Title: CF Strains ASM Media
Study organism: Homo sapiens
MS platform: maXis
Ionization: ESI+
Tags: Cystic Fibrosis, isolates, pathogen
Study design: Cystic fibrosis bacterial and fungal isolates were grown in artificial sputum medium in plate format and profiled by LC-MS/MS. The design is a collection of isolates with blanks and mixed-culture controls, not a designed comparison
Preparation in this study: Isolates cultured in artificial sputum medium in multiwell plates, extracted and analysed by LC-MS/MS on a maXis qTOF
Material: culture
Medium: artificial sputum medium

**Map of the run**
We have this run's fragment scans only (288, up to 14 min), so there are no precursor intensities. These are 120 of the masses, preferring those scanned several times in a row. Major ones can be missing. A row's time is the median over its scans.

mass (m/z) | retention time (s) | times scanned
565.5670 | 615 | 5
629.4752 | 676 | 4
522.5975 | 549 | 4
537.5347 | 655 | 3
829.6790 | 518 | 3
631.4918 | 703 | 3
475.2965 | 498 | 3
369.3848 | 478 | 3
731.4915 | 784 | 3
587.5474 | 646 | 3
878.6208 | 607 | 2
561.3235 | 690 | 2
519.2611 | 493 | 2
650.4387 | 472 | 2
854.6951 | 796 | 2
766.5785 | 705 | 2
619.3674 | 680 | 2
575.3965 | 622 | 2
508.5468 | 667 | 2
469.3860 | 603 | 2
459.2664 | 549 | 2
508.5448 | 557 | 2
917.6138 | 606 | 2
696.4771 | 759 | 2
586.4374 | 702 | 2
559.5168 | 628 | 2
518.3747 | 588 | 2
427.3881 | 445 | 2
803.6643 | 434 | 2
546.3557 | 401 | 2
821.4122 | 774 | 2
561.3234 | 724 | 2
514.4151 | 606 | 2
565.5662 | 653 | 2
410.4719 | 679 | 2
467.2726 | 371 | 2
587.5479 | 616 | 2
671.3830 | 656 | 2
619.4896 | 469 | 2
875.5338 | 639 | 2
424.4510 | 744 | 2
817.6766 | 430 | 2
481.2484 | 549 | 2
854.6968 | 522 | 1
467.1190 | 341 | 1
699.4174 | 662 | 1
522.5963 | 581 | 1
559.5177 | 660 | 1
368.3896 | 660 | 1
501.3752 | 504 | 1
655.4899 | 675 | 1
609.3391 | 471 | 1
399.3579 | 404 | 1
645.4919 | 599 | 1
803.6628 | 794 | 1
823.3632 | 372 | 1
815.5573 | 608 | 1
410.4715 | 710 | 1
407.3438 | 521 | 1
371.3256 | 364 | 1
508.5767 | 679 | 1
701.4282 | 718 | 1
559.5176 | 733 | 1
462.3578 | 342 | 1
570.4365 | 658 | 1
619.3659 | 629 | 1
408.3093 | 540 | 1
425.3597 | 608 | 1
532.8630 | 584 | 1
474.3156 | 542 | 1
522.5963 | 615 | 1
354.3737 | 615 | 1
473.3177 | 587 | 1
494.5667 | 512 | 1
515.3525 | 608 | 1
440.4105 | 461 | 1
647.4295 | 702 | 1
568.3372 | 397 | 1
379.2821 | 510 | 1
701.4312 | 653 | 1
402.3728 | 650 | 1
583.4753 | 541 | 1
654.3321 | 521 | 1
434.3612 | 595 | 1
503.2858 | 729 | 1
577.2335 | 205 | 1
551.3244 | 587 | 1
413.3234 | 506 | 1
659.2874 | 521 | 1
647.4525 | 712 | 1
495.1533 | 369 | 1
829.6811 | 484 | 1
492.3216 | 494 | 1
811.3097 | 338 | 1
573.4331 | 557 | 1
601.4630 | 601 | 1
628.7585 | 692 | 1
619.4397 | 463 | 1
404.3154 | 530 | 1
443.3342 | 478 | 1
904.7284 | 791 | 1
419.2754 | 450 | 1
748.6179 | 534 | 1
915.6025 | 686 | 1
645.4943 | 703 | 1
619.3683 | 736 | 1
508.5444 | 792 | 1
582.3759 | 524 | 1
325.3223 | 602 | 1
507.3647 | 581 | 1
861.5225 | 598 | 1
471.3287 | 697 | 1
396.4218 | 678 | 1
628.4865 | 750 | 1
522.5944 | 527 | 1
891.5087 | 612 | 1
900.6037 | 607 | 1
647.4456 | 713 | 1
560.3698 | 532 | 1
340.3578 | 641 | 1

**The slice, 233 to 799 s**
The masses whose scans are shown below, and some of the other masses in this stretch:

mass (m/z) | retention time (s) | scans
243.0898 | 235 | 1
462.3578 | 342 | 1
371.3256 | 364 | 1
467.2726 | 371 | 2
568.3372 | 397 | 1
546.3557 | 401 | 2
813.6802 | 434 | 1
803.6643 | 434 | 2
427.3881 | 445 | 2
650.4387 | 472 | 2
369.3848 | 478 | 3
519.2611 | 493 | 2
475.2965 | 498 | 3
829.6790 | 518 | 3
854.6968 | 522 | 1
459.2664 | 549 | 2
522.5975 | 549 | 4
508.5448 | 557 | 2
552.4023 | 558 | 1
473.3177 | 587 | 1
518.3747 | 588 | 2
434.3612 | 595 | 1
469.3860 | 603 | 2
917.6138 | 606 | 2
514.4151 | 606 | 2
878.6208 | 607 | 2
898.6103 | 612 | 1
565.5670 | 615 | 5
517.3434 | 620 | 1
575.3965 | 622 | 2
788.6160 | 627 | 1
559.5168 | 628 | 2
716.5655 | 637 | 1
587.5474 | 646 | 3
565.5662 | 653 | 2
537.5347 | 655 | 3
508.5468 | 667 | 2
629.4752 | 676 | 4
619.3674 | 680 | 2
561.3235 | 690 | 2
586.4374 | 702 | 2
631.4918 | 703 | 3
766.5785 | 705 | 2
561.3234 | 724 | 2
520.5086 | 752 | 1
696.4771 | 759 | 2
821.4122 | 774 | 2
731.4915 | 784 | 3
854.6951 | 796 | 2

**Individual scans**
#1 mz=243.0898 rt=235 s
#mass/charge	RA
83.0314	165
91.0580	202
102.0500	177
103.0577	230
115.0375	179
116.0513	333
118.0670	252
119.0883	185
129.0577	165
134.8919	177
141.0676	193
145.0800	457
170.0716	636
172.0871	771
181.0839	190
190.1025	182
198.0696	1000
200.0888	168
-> Tentative composition C12H11N4O2+. Much of the strong signal is not assigned to this ion.

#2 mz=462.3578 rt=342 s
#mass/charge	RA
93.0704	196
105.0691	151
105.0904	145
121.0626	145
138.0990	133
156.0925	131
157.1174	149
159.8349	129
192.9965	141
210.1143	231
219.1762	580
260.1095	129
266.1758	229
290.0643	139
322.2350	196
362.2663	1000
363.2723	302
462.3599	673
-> Tentative composition C28H48NO4+.
Possible structures for C28H47NO4 [M+H]+ (probability):
- CCCCc1cc(CCC(=O)OCCN2C(C)(C)CC(O)CC2(C)C)cc(CCCC)c1O: 11%
- not listed: 89%
Fragment ions:
- m/z 93.0704 C7H9+
- m/z 105.0691 C8H9+
- m/z 105.0904 C5H13O2+
- m/z 210.1143 C11H16NO3+
- m/z 219.1762 C15H23O+
- m/z 266.1758 C15H24NO3+
- m/z 322.2350 C19H32NO3+
- m/z 362.2663 C22H36NO3+
- m/z 462.3599 C28H48NO4+ precursor

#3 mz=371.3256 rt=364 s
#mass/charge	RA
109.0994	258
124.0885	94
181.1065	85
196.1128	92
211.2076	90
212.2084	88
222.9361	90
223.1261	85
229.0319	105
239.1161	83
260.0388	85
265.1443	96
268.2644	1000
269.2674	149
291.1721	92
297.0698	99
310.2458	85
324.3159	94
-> Composition C21H43N2O3+; not identified further.
Fragment ions:
- m/z 268.2644 C17H34NO+

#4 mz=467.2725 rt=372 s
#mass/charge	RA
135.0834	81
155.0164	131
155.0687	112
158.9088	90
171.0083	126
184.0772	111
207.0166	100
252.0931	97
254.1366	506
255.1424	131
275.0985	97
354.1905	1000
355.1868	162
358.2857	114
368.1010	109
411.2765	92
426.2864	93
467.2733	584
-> Ion C22H40N2NaO7+, likely [M+Na]+ of C22H40N2O7; structure open. This ion alone may not settle the call.
Fragment ions:
- m/z 155.0687 C6H12NaO3+
- m/z 184.0772 C12H10NO+
- m/z 254.1366 C11H21NNaO4+
- m/z 467.2733 C22H40N2NaO7+ precursor

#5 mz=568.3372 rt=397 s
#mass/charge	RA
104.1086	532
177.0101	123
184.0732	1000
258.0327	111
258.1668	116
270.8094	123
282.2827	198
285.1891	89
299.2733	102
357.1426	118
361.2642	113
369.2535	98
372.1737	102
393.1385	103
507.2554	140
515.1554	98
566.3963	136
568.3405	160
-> Composition C28H52NNaO7P+; not identified further. This ion alone may not settle the call.
Fragment ions:
- m/z 258.1668 C11H25NNaO4+
- m/z 357.1426 C15H27NaO6P+
- m/z 568.3405 C28H52NNaO7P+ precursor

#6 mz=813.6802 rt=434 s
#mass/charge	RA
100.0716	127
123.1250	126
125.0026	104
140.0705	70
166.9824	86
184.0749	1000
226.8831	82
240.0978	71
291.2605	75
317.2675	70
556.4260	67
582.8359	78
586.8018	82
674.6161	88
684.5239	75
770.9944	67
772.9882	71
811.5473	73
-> SM 42:2;O2, C47H93N2O6P, [M+H]+; sphingomyelin by its class-specific fragments.
Fragment ions:
- m/z 140.0705 C7H10NO2+
- m/z 240.0978 C8H19NO5P+

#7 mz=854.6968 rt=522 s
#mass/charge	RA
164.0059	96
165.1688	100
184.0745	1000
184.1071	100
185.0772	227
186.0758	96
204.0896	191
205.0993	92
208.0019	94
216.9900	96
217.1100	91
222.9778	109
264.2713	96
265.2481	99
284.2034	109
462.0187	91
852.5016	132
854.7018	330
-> ether phosphatidylcholine; PC O-42:3; C50H96NO7P; [M+H]+.
Fragment ions:
- m/z 186.0758 C8H12NO4+
- m/z 205.0993 C9H18O3P+
- m/z 216.9900 C7H6O6P+
- m/z 284.2034 C19H26NO+
- m/z 854.7018 C50H97NO7P+ precursor

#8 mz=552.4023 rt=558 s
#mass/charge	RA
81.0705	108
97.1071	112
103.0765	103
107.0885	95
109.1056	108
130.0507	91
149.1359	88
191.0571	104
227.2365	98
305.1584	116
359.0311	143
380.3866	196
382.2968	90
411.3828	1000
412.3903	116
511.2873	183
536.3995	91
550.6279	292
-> LPE 23:0, C28H58NO7P, [M+H]+; lysophosphatidylethanolamine by its class-specific fragments.
Fragment ions:
- m/z 81.0705 C6H9+
- m/z 103.0765 C5H11O2+
- m/z 130.0507 C5H8NO3+
- m/z 227.2365 C15H31O+
- m/z 380.3866 C25H50NO+
- m/z 411.3828 C26H51O3+

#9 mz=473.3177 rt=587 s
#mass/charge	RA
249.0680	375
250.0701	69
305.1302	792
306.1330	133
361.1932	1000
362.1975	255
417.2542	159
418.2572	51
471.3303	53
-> Ion C29H46O3P+, likely [M+H]+ of C29H45O3P; structure open. Likely class: Benzene and substituted derivatives.
Possible structures for C29H45O3P [M+H]+ (probability):
- CC(C)(C)c1ccc(OP(C)(=O)Oc2ccc(C(C)(C)C)cc2C(C)(C)C)c(C(C)(C)C)c1: 25%
- bis(2,4-ditert-butylphenyl) methyl phosphite, COP(Oc1ccc(C(C)(C)C)cc1C(C)(C)C)Oc1ccc(C(C)(C)C)cc1C(C)(C)C: 14%
- Cc1cc(C(C)(C)C)c(OP(O)Oc2ccc(C(C)(C)C)cc2C(C)(C)C)c(C(C)(C)C)c1: 11%
- not listed: 50%
Fragment ions:
- m/z 305.1302 C17H22O3P+
- m/z 361.1932 C21H30O3P+
- m/z 417.2542 C25H38O3P+ (C4H8 lost)

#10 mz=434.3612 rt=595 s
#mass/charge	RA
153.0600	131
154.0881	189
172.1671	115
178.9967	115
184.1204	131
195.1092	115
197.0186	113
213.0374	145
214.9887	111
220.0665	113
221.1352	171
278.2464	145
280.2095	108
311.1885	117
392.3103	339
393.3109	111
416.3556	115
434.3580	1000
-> Composition C25H49NNaO3+; not identified further. This ion alone may not settle the call.

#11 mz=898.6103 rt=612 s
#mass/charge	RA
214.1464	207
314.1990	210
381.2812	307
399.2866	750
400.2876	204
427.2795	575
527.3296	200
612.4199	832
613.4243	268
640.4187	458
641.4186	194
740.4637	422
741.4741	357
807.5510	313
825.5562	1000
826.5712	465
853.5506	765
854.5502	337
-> Losses from the precursor: C2H7N to 853.5506, C3H9NO2 to 807.5510.

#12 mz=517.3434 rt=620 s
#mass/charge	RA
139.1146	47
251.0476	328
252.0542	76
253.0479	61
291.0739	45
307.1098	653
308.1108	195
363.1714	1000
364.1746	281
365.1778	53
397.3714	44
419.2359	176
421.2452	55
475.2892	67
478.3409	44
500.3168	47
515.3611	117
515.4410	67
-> Ion C31H50O4P+, likely [M+H]+ of C31H49O4P; structure open. Likely class: Organic phosphoric acids and derivatives.
Possible structures for C31H49O4P [M+H]+ (probability):
- CC(C)OP(=O)(Oc1ccc(C(C)(C)C)cc1C(C)(C)C)Oc1ccc(C(C)(C)C)cc1C(C)(C)C (in silico): 14%
- CCCOP(=O)(Oc1ccc(C(C)(C)C)cc1C(C)(C)C)Oc1ccc(C(C)(C)C)cc1C(C)(C)C (in silico): 6%
- not listed: 80%
Fragment ions:
- m/z 307.1098 C16H20O4P+
- m/z 363.1714 C20H28O4P+
- m/z 419.2359 C24H36O4P+ (C7H14 lost)

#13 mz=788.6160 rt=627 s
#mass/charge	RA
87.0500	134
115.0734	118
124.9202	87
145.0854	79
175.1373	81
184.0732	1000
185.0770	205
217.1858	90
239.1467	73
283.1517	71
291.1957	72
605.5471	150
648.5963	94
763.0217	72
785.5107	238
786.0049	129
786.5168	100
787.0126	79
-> [M+H]+ of PC 36:1, C44H86NO8P (rule-based lipid annotation).
Fragment ions:
- m/z 145.0854 C7H13O3+
- m/z 184.0732 C5H15NO4P+
- m/z 283.1517 C15H23O5+
- m/z 291.1957 C18H27O3+
- m/z 648.5963 C41H78NO4+

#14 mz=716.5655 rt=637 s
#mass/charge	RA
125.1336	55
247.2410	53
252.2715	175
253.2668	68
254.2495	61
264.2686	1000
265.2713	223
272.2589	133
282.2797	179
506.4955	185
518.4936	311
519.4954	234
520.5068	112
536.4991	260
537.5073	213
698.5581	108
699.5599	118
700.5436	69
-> [M+H]+ of C40H77NO9. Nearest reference: HexCer 34:1;O3; the fit is partial.
Fragment ions:
- m/z 254.2495 C16H32NO+
- m/z 264.2686 C18H34N+
- m/z 272.2589 C16H34NO2+
- m/z 282.2797 C18H36NO+
- m/z 506.4955 C33H64NO2+
- m/z 520.5068 C34H66NO2+
- m/z 698.5581 C40H76NO8+ (H2O lost)

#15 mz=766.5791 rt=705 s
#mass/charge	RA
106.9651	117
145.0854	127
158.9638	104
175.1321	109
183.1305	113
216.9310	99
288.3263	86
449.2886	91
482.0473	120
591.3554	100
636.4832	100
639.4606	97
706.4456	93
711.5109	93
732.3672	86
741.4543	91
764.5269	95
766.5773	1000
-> ether phosphatidylcholine; PC O-36:5; C44H80NO7P; [M+H]+.
Fragment ions:
- m/z 145.0854 C7H13O3+
- m/z 175.1321 C9H19O3+
- m/z 766.5773 C44H81NO7P+ precursor

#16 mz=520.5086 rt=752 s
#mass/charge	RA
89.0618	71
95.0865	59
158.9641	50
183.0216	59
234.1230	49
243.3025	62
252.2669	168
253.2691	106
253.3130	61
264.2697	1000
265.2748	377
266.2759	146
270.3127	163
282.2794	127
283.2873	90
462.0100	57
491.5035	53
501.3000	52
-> [M+H-H2O]+ of Cer 18:1;O2/16:0, C34H67NO3 (rule-based lipid annotation).
Fragment ions:
- m/z 95.0865 C7H11+
- m/z 252.2669 C17H34N+
- m/z 264.2697 C18H34N+
- m/z 282.2794 C18H36NO+

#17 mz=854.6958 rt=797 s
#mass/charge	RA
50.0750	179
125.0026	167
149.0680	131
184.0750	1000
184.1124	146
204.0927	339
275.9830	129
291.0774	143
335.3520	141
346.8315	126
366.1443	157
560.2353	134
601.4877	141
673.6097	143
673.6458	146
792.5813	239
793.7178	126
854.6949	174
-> Lipid: PC O-42:3 (C50H96NO7P, [M+H]+). Sum composition; the individual chains are not resolved.
Fragment ions:
- m/z 184.0750 C12H10NO+
- m/z 184.1124 C13H14N+
- m/z 291.0774 C15H16O4P+
- m/z 854.6949 C50H97NO7P+ precursor

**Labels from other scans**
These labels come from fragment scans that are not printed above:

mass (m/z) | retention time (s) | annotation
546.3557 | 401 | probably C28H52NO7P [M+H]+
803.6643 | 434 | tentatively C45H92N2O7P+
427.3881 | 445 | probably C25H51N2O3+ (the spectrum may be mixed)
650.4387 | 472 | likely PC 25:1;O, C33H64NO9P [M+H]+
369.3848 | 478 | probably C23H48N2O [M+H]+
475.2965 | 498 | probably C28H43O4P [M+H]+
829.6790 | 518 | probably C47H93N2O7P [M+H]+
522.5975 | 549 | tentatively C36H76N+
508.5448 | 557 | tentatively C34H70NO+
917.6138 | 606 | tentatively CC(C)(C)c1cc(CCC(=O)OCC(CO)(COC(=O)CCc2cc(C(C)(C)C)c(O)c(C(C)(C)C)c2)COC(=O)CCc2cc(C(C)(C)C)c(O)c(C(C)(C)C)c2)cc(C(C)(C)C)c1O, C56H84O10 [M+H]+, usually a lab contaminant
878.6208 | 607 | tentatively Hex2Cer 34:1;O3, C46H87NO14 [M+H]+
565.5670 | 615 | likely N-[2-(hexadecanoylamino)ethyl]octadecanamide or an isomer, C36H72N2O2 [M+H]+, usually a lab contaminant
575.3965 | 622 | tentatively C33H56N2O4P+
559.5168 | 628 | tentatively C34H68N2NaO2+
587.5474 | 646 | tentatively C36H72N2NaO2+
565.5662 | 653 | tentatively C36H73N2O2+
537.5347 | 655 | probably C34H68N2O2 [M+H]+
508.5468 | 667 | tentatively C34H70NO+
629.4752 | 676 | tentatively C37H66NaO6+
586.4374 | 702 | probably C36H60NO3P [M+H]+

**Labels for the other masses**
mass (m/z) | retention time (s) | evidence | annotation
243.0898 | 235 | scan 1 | tentatively C12H11N4O2+ (the spectrum may be mixed)
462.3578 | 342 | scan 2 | tentatively C28H48NO4+
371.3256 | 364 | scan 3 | C21H43N2O3+
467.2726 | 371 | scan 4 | probably C22H40N2O7 [M+Na]+
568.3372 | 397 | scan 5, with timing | probably [M+Na]+ of the molecule that gives 546.3557 (C28H52NO7P)
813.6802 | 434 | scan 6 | SM 42:2;O2, C47H93N2O6P [M+H]+
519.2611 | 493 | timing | probably [M+2Na-H]+ of the molecule that gives 475.2965 (C28H43O4P)
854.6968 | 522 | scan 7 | PC O-42:3, C50H96NO7P [M+H]+
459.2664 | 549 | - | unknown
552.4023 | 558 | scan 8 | LPE 23:0, C28H58NO7P [M+H]+
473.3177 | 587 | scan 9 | probably C29H45O3P [M+H]+
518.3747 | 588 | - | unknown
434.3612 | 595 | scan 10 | probably C25H49NNaO3+
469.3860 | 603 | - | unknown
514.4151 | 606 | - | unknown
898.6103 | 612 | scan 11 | unknown
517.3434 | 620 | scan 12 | probably C31H49O4P [M+H]+
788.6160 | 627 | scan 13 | PC 36:1, C44H86NO8P [M+H]+
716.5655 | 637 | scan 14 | tentatively HexCer 34:1;O3 or an isomer, C40H77NO9 [M+H]+
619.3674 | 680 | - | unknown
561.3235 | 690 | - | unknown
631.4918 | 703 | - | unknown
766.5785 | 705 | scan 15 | PC O-36:5, C44H80NO7P [M+H]+
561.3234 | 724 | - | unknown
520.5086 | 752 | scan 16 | Cer 18:1;O2/16:0, C34H67NO3 [M+H-H2O]+
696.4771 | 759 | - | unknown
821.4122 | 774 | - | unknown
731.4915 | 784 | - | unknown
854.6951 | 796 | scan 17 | PC O-42:3, C50H96NO7P [M+H]+

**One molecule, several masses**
- At 401 s, 2 masses probably come from one molecule, C28H52NO7P: 546.3557 [M+H]+ and 568.3372 [M+Na]+.
- At 498 s, 2 masses probably come from one molecule, C28H43O4P: 475.2965 [M+H]+ and 519.2611 [M+2Na-H]+.